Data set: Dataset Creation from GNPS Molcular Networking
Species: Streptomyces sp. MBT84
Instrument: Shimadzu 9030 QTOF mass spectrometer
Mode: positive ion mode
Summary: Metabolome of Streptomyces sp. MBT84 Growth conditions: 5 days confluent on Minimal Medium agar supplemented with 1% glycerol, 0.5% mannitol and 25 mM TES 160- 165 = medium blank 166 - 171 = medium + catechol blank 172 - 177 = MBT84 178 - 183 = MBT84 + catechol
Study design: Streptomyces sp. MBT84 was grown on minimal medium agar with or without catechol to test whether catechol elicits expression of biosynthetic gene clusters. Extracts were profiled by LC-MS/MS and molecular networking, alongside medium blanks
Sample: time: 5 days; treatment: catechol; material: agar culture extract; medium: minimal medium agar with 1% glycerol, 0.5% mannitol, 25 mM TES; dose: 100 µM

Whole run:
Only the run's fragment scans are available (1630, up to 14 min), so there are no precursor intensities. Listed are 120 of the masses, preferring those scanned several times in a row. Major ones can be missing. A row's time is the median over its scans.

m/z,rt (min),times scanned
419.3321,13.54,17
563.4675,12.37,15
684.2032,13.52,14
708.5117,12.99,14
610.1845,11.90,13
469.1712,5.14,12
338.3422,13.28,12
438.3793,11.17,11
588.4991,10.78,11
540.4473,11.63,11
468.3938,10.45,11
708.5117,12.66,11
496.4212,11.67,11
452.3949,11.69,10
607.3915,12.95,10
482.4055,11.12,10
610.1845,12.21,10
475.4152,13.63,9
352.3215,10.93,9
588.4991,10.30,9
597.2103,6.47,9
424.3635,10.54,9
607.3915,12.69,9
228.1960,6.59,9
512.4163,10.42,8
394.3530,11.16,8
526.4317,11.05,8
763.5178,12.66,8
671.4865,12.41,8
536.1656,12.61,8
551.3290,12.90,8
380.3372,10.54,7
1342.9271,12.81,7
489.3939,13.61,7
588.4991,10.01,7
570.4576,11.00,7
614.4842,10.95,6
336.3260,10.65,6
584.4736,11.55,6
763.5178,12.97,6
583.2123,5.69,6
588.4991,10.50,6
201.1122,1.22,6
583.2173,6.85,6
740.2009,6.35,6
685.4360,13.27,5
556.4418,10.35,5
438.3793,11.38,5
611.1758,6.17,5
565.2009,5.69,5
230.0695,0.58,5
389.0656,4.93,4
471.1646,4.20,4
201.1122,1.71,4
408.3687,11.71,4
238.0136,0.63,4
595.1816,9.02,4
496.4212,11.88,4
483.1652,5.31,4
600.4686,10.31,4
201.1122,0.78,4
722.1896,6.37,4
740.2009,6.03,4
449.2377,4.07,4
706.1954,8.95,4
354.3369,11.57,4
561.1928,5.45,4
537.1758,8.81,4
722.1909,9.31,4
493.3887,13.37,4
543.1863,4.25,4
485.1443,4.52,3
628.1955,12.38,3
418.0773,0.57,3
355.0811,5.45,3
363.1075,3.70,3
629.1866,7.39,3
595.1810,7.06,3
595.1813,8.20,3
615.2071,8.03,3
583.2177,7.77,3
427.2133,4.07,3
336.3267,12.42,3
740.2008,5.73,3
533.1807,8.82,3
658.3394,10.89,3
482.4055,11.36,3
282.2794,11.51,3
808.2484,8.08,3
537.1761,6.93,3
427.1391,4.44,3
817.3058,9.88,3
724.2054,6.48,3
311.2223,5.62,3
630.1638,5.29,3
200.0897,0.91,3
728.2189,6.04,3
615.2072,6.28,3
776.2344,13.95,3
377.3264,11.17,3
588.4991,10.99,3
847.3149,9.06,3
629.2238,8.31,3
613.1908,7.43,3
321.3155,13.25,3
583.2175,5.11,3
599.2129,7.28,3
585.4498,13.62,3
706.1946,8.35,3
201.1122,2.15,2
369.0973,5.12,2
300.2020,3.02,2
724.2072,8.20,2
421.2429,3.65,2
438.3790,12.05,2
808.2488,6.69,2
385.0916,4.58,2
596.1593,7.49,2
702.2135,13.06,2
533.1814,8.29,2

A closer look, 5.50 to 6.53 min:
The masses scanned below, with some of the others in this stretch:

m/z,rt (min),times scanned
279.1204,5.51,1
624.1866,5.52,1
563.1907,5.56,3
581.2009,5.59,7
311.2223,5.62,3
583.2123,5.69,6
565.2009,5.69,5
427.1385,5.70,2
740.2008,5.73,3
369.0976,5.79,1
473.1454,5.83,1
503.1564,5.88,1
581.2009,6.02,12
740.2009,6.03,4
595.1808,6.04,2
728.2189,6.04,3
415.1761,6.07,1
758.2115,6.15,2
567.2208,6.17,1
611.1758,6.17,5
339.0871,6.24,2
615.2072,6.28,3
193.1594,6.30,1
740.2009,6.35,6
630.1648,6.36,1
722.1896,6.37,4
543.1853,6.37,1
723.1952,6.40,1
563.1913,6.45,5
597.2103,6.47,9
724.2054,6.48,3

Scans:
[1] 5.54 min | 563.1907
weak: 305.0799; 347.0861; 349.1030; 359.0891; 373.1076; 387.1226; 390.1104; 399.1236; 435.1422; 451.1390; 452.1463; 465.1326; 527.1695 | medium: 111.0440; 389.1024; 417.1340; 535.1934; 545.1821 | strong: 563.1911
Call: Tentative composition C31H31O10+. Estimated probability 0.62.
Annotated peaks: 111.0440: C6H7O2+; 305.0799: C19H13O4+; 373.1076: C23H17O5+; 387.1226: C24H19O5+; 389.1024: C23H17O6+; 390.1104: C23H18O6+•; 399.1236: C25H19O5+; 417.1340: C25H21O6+; 435.1422: C25H23O7+; 451.1390: C25H23O8+; 452.1463: C25H24O8+•; 465.1326: C29H21O6+; 527.1695: C31H27O8+ (loss of 2 H2O); 545.1821: C31H29O9+ (loss of H2O); 563.1911: C31H31O10+ (precursor)
Structure candidates for C31H30O10 [M+H]+, most likely first: Moromycin B, CC1OC2OC3C(C)OC(c4ccc5c(c4O)C(=O)c4ccc6c(c4C5=O)C(=O)CC(C)(O)C6)CC3OC2CC1=O: 0.26; Grincamycin L, CC1OC(OC2CCC(c3ccc4c(c3O)C(=O)c3cc5c(c(O)c3C4=O)CC(C)(O)CC5=O)OC2C)C=CC1=O: 0.21; none of these: 0.53

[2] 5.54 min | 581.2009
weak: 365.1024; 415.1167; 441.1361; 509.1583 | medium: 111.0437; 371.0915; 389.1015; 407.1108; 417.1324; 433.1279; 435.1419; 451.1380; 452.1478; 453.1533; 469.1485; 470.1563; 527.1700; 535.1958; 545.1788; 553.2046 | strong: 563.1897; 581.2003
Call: Likely formula C31H32O11 ([M+H]+, ion C31H33O11+). Estimated probability 0.77.
Annotated peaks: 111.0437: C6H7O2+; 365.1024: C21H17O6+; 371.0915: C23H15O5+; 389.1015: C23H17O6+; 407.1108: C23H19O7+; 415.1167: C25H19O6+; 417.1324: C25H21O6+; 433.1279: C25H21O7+; 435.1419: C25H23O7+; 451.1380: C25H23O8+; 452.1478: C25H24O8+•; 453.1533: C25H25O8+; 469.1485: C25H25O9+; 470.1563: C25H26O9+•; 509.1583: C31H25O7+; 527.1700: C31H27O8+ (loss of 3 H2O); 535.1958: C30H31O9+ (loss of CH2O2); 545.1788: C31H29O9+ (loss of 2 H2O); 553.2046: C30H33O10+ (loss of CO); 563.1897: C31H31O10+ (loss of H2O); 581.2003: C31H33O11+ (precursor)

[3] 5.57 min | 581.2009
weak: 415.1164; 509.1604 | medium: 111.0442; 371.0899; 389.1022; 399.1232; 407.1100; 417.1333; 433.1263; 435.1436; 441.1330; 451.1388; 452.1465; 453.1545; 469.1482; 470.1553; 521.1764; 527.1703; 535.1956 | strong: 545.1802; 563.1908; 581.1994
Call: Tentative composition C31H33O11+. Estimated probability 0.79.
Annotated peaks: 111.0442: C6H7O2+; 371.0899: C23H15O5+; 389.1022: C23H17O6+; 399.1232: C25H19O5+; 415.1164: C25H19O6+; 417.1333: C25H21O6+; 433.1263: C25H21O7+; 435.1436: C25H23O7+; 451.1388: C25H23O8+; 452.1465: C25H24O8+•; 453.1545: C25H25O8+; 469.1482: C25H25O9+; 470.1553: C25H26O9+•; 509.1604: C31H25O7+; 527.1703: C31H27O8+ (loss of 3 H2O); 535.1956: C30H31O9+ (loss of CH2O2); 545.1802: C31H29O9+ (loss of 2 H2O); 563.1908: C31H31O10+ (loss of H2O); 581.1994: C31H33O11+ (precursor)

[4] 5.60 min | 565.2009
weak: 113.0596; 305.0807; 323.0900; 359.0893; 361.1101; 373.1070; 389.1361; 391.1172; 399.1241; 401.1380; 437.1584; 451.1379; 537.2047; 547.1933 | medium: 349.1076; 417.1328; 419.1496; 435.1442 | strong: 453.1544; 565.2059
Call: Likely formula C31H30O10 ([M+H]+, ion C31H31O10+). The selected precursor is its M+2 isotope peak. Estimated probability 0.75.

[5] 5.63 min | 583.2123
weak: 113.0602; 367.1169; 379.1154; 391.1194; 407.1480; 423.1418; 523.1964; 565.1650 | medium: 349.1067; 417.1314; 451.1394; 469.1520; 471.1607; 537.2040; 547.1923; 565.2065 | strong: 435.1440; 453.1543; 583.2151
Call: Neutral losses: 2 H2O to 547.1923. Low-mass fragments fit 113.0602 C6H9O2+.

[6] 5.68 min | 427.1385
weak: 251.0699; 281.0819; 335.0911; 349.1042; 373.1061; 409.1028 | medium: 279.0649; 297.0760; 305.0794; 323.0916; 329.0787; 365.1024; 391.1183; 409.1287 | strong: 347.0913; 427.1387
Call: Composition C23H23O8+; not identified further. Estimated probability 0.99.
Annotated peaks: 279.0649: C17H11O4+; 297.0760: C17H13O5+; 305.0794: C19H13O4+; 323.0916: C19H15O5+; 335.0911: C20H15O5+ (loss of C3H8O3); 347.0913: C21H15O5+; 365.1024: C21H17O6+ (loss of C2H6O2); 373.1061: C23H17O5+ (loss of 3 H2O); 391.1183: C23H19O6+ (loss of 2 H2O); 409.1287: C23H21O7+ (loss of H2O); 427.1387: C23H23O8+ (precursor)

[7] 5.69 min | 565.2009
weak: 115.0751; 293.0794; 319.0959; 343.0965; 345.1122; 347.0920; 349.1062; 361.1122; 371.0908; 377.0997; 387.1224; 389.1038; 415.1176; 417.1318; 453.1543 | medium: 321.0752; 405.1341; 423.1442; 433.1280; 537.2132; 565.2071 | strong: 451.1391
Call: Tentative formulas, best first: C30H33N2O7S+, score 0.17. Low-mass fragments fit 115.0751 C6H11O2+.

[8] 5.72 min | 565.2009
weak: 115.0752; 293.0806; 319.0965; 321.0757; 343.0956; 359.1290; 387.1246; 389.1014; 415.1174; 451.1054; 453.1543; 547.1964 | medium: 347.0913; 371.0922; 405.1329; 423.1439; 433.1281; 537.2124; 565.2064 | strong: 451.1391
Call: Tentative composition C31H31O10+. The selected precursor is its M+2 isotope peak. Estimated probability 0.59.

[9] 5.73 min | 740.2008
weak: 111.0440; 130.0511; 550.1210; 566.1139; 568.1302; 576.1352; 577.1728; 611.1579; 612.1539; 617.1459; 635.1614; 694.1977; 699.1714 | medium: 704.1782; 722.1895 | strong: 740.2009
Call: Neutral losses: H2O to 722.1895, 2 H2O to 704.1782, C5H7NO3 to 611.1579. Low-mass fragments fit 111.0440 C6H7O2+.

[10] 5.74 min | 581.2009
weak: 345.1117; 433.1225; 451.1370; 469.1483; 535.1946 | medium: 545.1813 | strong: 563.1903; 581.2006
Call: Composition C31H33O11+; not identified further. This ion alone may not settle the call. Estimated probability 0.93.
Annotated peaks: 345.1117: C22H17O4+; 451.1370: C25H23O8+; 469.1483: C25H25O9+; 535.1946: C30H31O9+ (loss of CH2O2); 545.1813: C31H29O9+ (loss of 2 H2O); 563.1903: C31H31O10+ (loss of H2O); 581.2006: C31H33O11+ (precursor)

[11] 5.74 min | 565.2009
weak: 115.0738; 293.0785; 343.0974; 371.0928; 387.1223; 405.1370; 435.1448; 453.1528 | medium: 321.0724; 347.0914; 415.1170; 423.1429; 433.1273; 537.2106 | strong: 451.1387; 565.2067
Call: Tentative composition C31H31O10+. The selected precursor is its M+2 isotope peak. Estimated probability 0.56.

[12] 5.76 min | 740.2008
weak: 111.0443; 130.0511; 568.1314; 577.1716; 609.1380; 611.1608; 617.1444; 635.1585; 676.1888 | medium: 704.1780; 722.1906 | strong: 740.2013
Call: Neutral losses: H2O to 722.1906, 2 H2O to 704.1780. Low-mass fragments fit 111.0443 C6H7O2+.

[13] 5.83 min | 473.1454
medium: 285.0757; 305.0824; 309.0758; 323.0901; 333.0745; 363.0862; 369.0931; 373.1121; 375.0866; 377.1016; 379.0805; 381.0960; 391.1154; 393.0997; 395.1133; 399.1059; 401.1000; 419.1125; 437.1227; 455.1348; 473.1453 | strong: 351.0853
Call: Tentative formulas, best first: C21H27N2NaO7P+, score 0.25. Neutral losses: H2O to 455.1348, 2 H2O to 437.1227, 3 H2O to 419.1125.

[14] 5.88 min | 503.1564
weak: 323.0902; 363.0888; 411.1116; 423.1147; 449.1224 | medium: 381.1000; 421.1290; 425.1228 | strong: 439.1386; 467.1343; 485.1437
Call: Tentative formulas, best first: C26H23N4O7+, score 0.38. Neutral losses: 2 H2O to 467.1343, CH2O2 + H2O to 439.1386.

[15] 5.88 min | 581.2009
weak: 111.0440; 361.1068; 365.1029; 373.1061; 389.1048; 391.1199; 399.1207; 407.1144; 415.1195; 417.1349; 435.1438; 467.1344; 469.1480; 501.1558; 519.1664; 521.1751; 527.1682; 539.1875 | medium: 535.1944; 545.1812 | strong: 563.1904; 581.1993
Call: Tentative composition C31H33O11+. Estimated probability 0.61.
Annotated peaks: 111.0440: C6H7O2+; 361.1068: C22H17O5+; 365.1029: C21H17O6+; 373.1061: C23H17O5+; 435.1438: C25H23O7+; 467.1344: C25H23O9+; 501.1558: C29H25O8+; 519.1664: C29H27O9+ (loss of C2H6O2); 527.1682: C31H27O8+ (loss of 3 H2O); 535.1944: C30H31O9+ (loss of CH2O2); 545.1812: C31H29O9+ (loss of 2 H2O); 563.1904: C31H31O10+ (loss of H2O); 581.1993: C31H33O11+ (precursor)

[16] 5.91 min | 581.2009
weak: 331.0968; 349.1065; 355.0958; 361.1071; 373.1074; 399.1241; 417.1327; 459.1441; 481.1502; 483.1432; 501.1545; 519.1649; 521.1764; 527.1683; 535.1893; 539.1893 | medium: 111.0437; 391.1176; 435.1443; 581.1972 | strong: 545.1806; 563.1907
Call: Tentative composition C31H33O11+. Estimated probability 0.61.
Annotated peaks: 111.0437: C6H7O2+; 349.1065: C21H17O5+; 373.1074: C23H17O5+; 391.1176: C23H19O6+; 417.1327: C25H21O6+; 435.1443: C25H23O7+; 481.1502: C26H25O9+; 501.1545: C29H25O8+; 519.1649: C29H27O9+ (loss of C2H6O2); 527.1683: C31H27O8+ (loss of 3 H2O); 545.1806: C31H29O9+ (loss of 2 H2O); 563.1907: C31H31O10+ (loss of H2O); 581.1972: C31H33O11+ (precursor)

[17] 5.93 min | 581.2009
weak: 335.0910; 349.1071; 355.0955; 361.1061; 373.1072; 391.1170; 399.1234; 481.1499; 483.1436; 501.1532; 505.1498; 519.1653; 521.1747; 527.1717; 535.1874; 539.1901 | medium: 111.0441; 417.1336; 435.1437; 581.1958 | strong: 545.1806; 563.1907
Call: Tentative composition C31H33O11+. Estimated probability 0.61.
Annotated peaks: 111.0441: C6H7O2+; 349.1071: C21H17O5+; 373.1072: C23H17O5+; 391.1170: C23H19O6+; 399.1234: C25H19O5+; 417.1336: C25H21O6+; 435.1437: C25H23O7+; 501.1532: C29H25O8+; 519.1653: C29H27O9+ (loss of C2H6O2); 545.1806: C31H29O9+ (loss of 2 H2O); 563.1907: C31H31O10+ (loss of H2O); 581.1958: C31H33O11+ (precursor)

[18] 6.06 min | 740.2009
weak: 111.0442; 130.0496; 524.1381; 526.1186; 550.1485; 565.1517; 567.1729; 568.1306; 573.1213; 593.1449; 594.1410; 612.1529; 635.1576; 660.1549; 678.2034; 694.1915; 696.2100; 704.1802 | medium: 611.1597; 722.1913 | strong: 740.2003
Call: Level 4: C30H36F3NO17 | [M+H]+.
Annotated peaks: 130.0496: C5H8NO3+; 635.1576: C27H30F3O14+; 678.2034: C28H37FNO17+ (loss of C2F2); 694.1915: C29H36F2O17+•; 696.2100: C29H37F3NO15+ (loss of CO2); 704.1802: C30H33F3NO15+ (loss of 2 H2O); 722.1913: C30H35F3NO16+ (loss of H2O); 740.2003: C30H37F3NO17+ (precursor)

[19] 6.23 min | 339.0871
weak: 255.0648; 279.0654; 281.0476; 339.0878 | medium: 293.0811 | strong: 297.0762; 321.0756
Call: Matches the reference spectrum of Rabelomycin. Formula C19H14O6, ion [M+H]+, structure CC1(O)CC(=O)c2c(cc(O)c3c2C(=O)c2cccc(O)c2C3=O)C1. (Phenylpropanoids and polyketides / Angucyclines).
Annotated peaks: 255.0648: C15H11O4+ (loss of C4H4O2); 279.0654: C17H11O4+ (loss of C2H4O2); 293.0811: C18H13O4+ (loss of CH2O2); 297.0762: C17H13O5+ (loss of C2H2O); 321.0756: C19H13O5+ (loss of H2O); 339.0878: C19H15O6+ (precursor)

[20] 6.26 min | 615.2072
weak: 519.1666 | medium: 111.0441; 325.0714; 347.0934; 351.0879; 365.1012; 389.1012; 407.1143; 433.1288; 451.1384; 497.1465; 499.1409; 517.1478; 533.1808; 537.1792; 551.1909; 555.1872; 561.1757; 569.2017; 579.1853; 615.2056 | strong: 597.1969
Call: Likely formula C31H34O13 ([M+H]+, ion C31H35O13+). Estimated probability 0.95.
Annotated peaks: 111.0441: C6H7O2+; 325.0714: C18H13O6+; 365.1012: C21H17O6+; 389.1012: C23H17O6+; 433.1288: C25H21O7+; 451.1384: C25H23O8+; 517.1478: C29H25O9+; 519.1666: C29H27O9+; 533.1808: C30H29O9+; 551.1909: C30H31O10+ (loss of CH2O2 + H2O); 555.1872: C29H31O11+ (loss of C2H4O2); 561.1757: C31H29O10+ (loss of 3 H2O); 569.2017: C30H33O11+ (loss of CH2O2); 579.1853: C31H31O11+ (loss of 2 H2O); 597.1969: C31H33O12+ (loss of H2O); 615.2056: C31H35O13+ (precursor)

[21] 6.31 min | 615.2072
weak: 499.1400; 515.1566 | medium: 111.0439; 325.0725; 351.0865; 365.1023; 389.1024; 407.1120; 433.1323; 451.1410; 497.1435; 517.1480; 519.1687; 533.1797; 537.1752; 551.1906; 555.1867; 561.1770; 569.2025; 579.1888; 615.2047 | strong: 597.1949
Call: Likely formula C31H34O13 ([M+H]+, ion C31H35O13+). Estimated probability 0.95.
Annotated peaks: 111.0439: C6H7O2+; 351.0865: C20H15O6+; 365.1023: C21H17O6+; 389.1024: C23H17O6+; 407.1120: C23H19O7+; 433.1323: C18H25O12+; 497.1435: C26H25O10+; 499.1400: C29H23O8+; 515.1566: C26H27O11+; 517.1480: C29H25O9+; 533.1797: C30H29O9+; 537.1752: C29H29O10+ (loss of C2H6O3); 551.1906: C30H31O10+ (loss of CH2O2 + H2O); 555.1867: C29H31O11+ (loss of C2H4O2); 561.1770: C31H29O10+ (loss of 3 H2O); 569.2025: C30H33O11+ (loss of CH2O2); 597.1949: C31H33O12+ (loss of H2O); 615.2047: C31H35O13+ (precursor)

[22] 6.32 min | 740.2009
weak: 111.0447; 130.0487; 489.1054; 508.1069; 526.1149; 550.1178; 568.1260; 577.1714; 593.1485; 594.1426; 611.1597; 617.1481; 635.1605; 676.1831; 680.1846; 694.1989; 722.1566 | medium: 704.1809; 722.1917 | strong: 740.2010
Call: C35H28F2N9O8+ fits the precursor's mass; [M+H]+ of C35H27F2N9O8. Structure not assigned.
Annotated peaks: 611.1597: C30H21F2N8O5+; 694.1989: C34H26F2N9O6+ (loss of CH2O2); 704.1809: C35H24F2N9O6+ (loss of 2 H2O); 722.1917: C35H26F2N9O7+ (loss of H2O); 740.2010: C35H28F2N9O8+ (precursor)

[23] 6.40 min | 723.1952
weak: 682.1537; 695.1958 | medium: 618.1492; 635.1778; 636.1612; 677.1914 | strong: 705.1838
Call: Tentative composition C38H27N8O8+. Estimated probability 0.57.
Annotated peaks: 635.1778: C35H23N8O5+ (loss of C3H4O3); 636.1612: C35H22N7O6+ (loss of C3H5NO2); 677.1914: C37H25N8O6+ (loss of CH2O2); 705.1838: C38H25N8O7+ (loss of H2O)
Structure candidates for C38H26N8O8 [M+H]+, most likely first: O=c1[nH]c2ccccc2c(=O)[nH]c2cc3[nH]c(=O)c4ccccc4[nH]c(=O)c(=O)[nH]c4ccccc4c(=O)[nH]c3cc2[nH]c(=O)c2ccccc2[nH]c1=O: 0.46; none of these: 0.54

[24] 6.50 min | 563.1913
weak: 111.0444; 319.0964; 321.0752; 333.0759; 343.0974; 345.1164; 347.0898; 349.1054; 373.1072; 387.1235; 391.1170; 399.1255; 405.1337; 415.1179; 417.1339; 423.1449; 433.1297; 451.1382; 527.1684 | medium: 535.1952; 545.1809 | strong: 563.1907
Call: Tentative composition C31H31O10+. Estimated probability 0.62.
Annotated peaks: 111.0444: C6H7O2+; 319.0964: C20H15O4+; 321.0752: C19H13O5+; 333.0759: C20H13O5+; 343.0974: C22H15O4+; 345.1164: C15H21O9+; 347.0898: C21H15O5+; 349.1054: C21H17O5+; 373.1072: C23H17O5+; 387.1235: C24H19O5+; 391.1170: C23H19O6+; 405.1337: C24H21O6+; 415.1179: C25H19O6+; 417.1339: C25H21O6+; 423.1449: C24H23O7+; 433.1297: C25H21O7+; 451.1382: C25H23O8+; 527.1684: C31H27O8+ (loss of 2 H2O); 535.1952: C30H31O9+ (loss of CO); 545.1809: C31H29O9+ (loss of H2O); 563.1907: C31H31O10+ (precursor)

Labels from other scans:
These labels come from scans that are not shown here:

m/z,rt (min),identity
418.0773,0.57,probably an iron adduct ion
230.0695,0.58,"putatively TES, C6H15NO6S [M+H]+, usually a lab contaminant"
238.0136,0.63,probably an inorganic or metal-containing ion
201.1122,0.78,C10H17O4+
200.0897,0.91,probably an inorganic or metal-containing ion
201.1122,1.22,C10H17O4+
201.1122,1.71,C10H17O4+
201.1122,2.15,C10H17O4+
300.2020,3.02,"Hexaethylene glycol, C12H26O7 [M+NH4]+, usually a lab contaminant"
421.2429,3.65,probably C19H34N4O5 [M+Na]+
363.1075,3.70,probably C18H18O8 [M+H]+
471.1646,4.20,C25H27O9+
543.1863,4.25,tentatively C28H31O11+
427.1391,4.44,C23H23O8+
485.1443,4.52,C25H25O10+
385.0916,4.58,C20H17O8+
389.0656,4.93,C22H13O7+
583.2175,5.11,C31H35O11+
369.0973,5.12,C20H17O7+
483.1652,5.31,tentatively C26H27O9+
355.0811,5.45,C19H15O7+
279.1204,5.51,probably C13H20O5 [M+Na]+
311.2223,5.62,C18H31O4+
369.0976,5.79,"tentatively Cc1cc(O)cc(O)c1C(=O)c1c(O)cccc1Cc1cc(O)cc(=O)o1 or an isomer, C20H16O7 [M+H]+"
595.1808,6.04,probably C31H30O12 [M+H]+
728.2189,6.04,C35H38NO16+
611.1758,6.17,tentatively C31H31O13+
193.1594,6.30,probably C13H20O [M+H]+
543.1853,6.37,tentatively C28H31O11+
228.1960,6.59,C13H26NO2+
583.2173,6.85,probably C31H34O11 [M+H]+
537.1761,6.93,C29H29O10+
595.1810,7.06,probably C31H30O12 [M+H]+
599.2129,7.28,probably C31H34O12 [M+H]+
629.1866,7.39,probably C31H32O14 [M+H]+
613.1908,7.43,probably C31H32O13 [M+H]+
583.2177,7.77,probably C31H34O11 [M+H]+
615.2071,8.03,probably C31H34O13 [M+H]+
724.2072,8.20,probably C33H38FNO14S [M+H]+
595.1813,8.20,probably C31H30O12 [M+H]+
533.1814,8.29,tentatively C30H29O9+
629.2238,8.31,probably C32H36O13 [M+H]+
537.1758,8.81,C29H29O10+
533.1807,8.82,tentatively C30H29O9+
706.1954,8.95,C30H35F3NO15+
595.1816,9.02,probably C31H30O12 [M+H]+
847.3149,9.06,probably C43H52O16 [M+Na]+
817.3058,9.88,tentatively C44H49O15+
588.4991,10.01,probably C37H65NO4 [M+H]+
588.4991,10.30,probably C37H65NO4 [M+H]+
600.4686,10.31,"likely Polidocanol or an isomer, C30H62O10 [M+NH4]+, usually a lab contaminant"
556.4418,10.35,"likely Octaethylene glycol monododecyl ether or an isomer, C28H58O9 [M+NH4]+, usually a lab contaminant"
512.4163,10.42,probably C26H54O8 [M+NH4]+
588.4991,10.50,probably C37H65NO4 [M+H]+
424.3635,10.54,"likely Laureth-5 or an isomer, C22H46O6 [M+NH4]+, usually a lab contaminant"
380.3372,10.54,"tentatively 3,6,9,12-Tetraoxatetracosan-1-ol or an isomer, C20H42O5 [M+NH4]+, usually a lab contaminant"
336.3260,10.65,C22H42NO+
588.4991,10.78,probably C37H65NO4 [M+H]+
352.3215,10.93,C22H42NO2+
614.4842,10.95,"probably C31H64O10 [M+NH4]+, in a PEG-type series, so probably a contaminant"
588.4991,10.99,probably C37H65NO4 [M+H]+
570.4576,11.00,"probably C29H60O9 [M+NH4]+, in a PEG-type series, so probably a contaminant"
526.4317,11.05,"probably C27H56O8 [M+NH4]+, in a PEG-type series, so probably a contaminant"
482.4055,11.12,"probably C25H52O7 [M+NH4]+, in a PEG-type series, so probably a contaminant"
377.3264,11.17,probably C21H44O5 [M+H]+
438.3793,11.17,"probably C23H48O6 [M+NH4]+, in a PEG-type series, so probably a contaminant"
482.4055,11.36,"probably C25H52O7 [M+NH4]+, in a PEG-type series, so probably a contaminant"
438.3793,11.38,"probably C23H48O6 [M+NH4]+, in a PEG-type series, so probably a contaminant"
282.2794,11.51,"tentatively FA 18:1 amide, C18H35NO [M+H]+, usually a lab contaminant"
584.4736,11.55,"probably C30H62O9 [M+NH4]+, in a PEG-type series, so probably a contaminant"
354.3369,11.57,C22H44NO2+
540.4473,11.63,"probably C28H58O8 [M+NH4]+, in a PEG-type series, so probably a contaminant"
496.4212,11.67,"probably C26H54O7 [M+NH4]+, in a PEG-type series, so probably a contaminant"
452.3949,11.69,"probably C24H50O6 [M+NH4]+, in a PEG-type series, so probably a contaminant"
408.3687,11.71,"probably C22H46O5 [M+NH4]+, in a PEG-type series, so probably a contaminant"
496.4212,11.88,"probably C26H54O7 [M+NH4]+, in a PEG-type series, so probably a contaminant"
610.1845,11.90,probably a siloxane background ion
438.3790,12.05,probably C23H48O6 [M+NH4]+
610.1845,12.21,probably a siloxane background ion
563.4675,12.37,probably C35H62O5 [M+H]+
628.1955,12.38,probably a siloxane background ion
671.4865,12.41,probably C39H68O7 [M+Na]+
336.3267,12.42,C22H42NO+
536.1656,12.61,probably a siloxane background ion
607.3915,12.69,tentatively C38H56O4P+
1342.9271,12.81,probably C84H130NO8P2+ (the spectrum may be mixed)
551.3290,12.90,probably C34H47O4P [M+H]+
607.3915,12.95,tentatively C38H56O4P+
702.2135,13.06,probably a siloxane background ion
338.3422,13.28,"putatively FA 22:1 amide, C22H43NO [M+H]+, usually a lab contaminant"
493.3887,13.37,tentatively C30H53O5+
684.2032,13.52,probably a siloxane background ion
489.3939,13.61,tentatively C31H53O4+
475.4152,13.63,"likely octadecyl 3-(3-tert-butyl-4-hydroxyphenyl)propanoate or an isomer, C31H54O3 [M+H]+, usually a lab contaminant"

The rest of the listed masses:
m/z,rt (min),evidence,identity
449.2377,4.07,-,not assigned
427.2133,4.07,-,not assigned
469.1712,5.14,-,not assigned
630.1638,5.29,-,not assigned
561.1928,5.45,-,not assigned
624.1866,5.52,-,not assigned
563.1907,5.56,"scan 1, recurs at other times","tentatively C31H31O10+ (perhaps background, or a peak's tail)"
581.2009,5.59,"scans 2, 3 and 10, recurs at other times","probably C31H32O11 [M+H]+ (perhaps background, or a peak's tail)"
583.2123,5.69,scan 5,not assigned
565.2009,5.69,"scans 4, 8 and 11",perhaps an isotope peak of C31H31O10+
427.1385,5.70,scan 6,C23H23O8+
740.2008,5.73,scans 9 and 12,not assigned
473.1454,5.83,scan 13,not assigned
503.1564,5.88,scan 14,not assigned
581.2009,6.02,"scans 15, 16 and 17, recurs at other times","tentatively C31H33O11+ (perhaps background, or a peak's tail)"
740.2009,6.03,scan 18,probably C30H36F3NO17 [M+H]+
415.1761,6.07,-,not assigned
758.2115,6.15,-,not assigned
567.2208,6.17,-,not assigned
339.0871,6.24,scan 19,"putatively Rabelomycin, C19H14O6 [M+H]+"
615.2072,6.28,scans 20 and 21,probably C31H34O13 [M+H]+
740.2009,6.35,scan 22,probably C35H27F2N9O8 [M+H]+
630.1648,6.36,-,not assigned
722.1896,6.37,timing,probably [M+H-H2O]+ of the molecule that gives 740.2009 (C35H27F2N9O8)
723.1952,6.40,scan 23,tentatively C38H27N8O8+
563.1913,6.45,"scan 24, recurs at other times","tentatively C31H31O10+ (perhaps background, or a peak's tail)"
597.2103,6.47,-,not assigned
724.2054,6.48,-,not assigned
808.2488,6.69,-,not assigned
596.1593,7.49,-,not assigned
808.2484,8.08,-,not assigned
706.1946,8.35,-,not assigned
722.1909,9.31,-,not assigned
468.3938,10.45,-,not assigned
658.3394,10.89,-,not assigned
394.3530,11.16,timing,probably [M+NH4]+ of the molecule that gives 377.3264 (C21H44O5)
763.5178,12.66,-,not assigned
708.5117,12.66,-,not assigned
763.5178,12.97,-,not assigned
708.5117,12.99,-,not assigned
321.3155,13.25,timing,"probably [M+H-NH3]+ of the molecule that gives 338.3422 (putatively FA 22:1 amide), usually a lab contaminant"
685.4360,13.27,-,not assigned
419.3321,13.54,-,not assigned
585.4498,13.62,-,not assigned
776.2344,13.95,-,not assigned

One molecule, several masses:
- At 6.35 min, 2 masses probably come from one molecule, C35H27F2N9O8: 740.2009 [M+H]+ and 722.1896 [M+H-H2O]+.
- At 11.17 min, 2 masses probably come from one molecule, C21H44O5: 377.3264 [M+H]+ and 394.3530 [M+NH4]+.
- At 13.28 min, 2 masses probably come from one molecule, putatively FA 22:1 amide (C22H43NO), usually a lab contaminant: 338.3422 [M+H]+ and 321.3155 [M+H-NH3]+.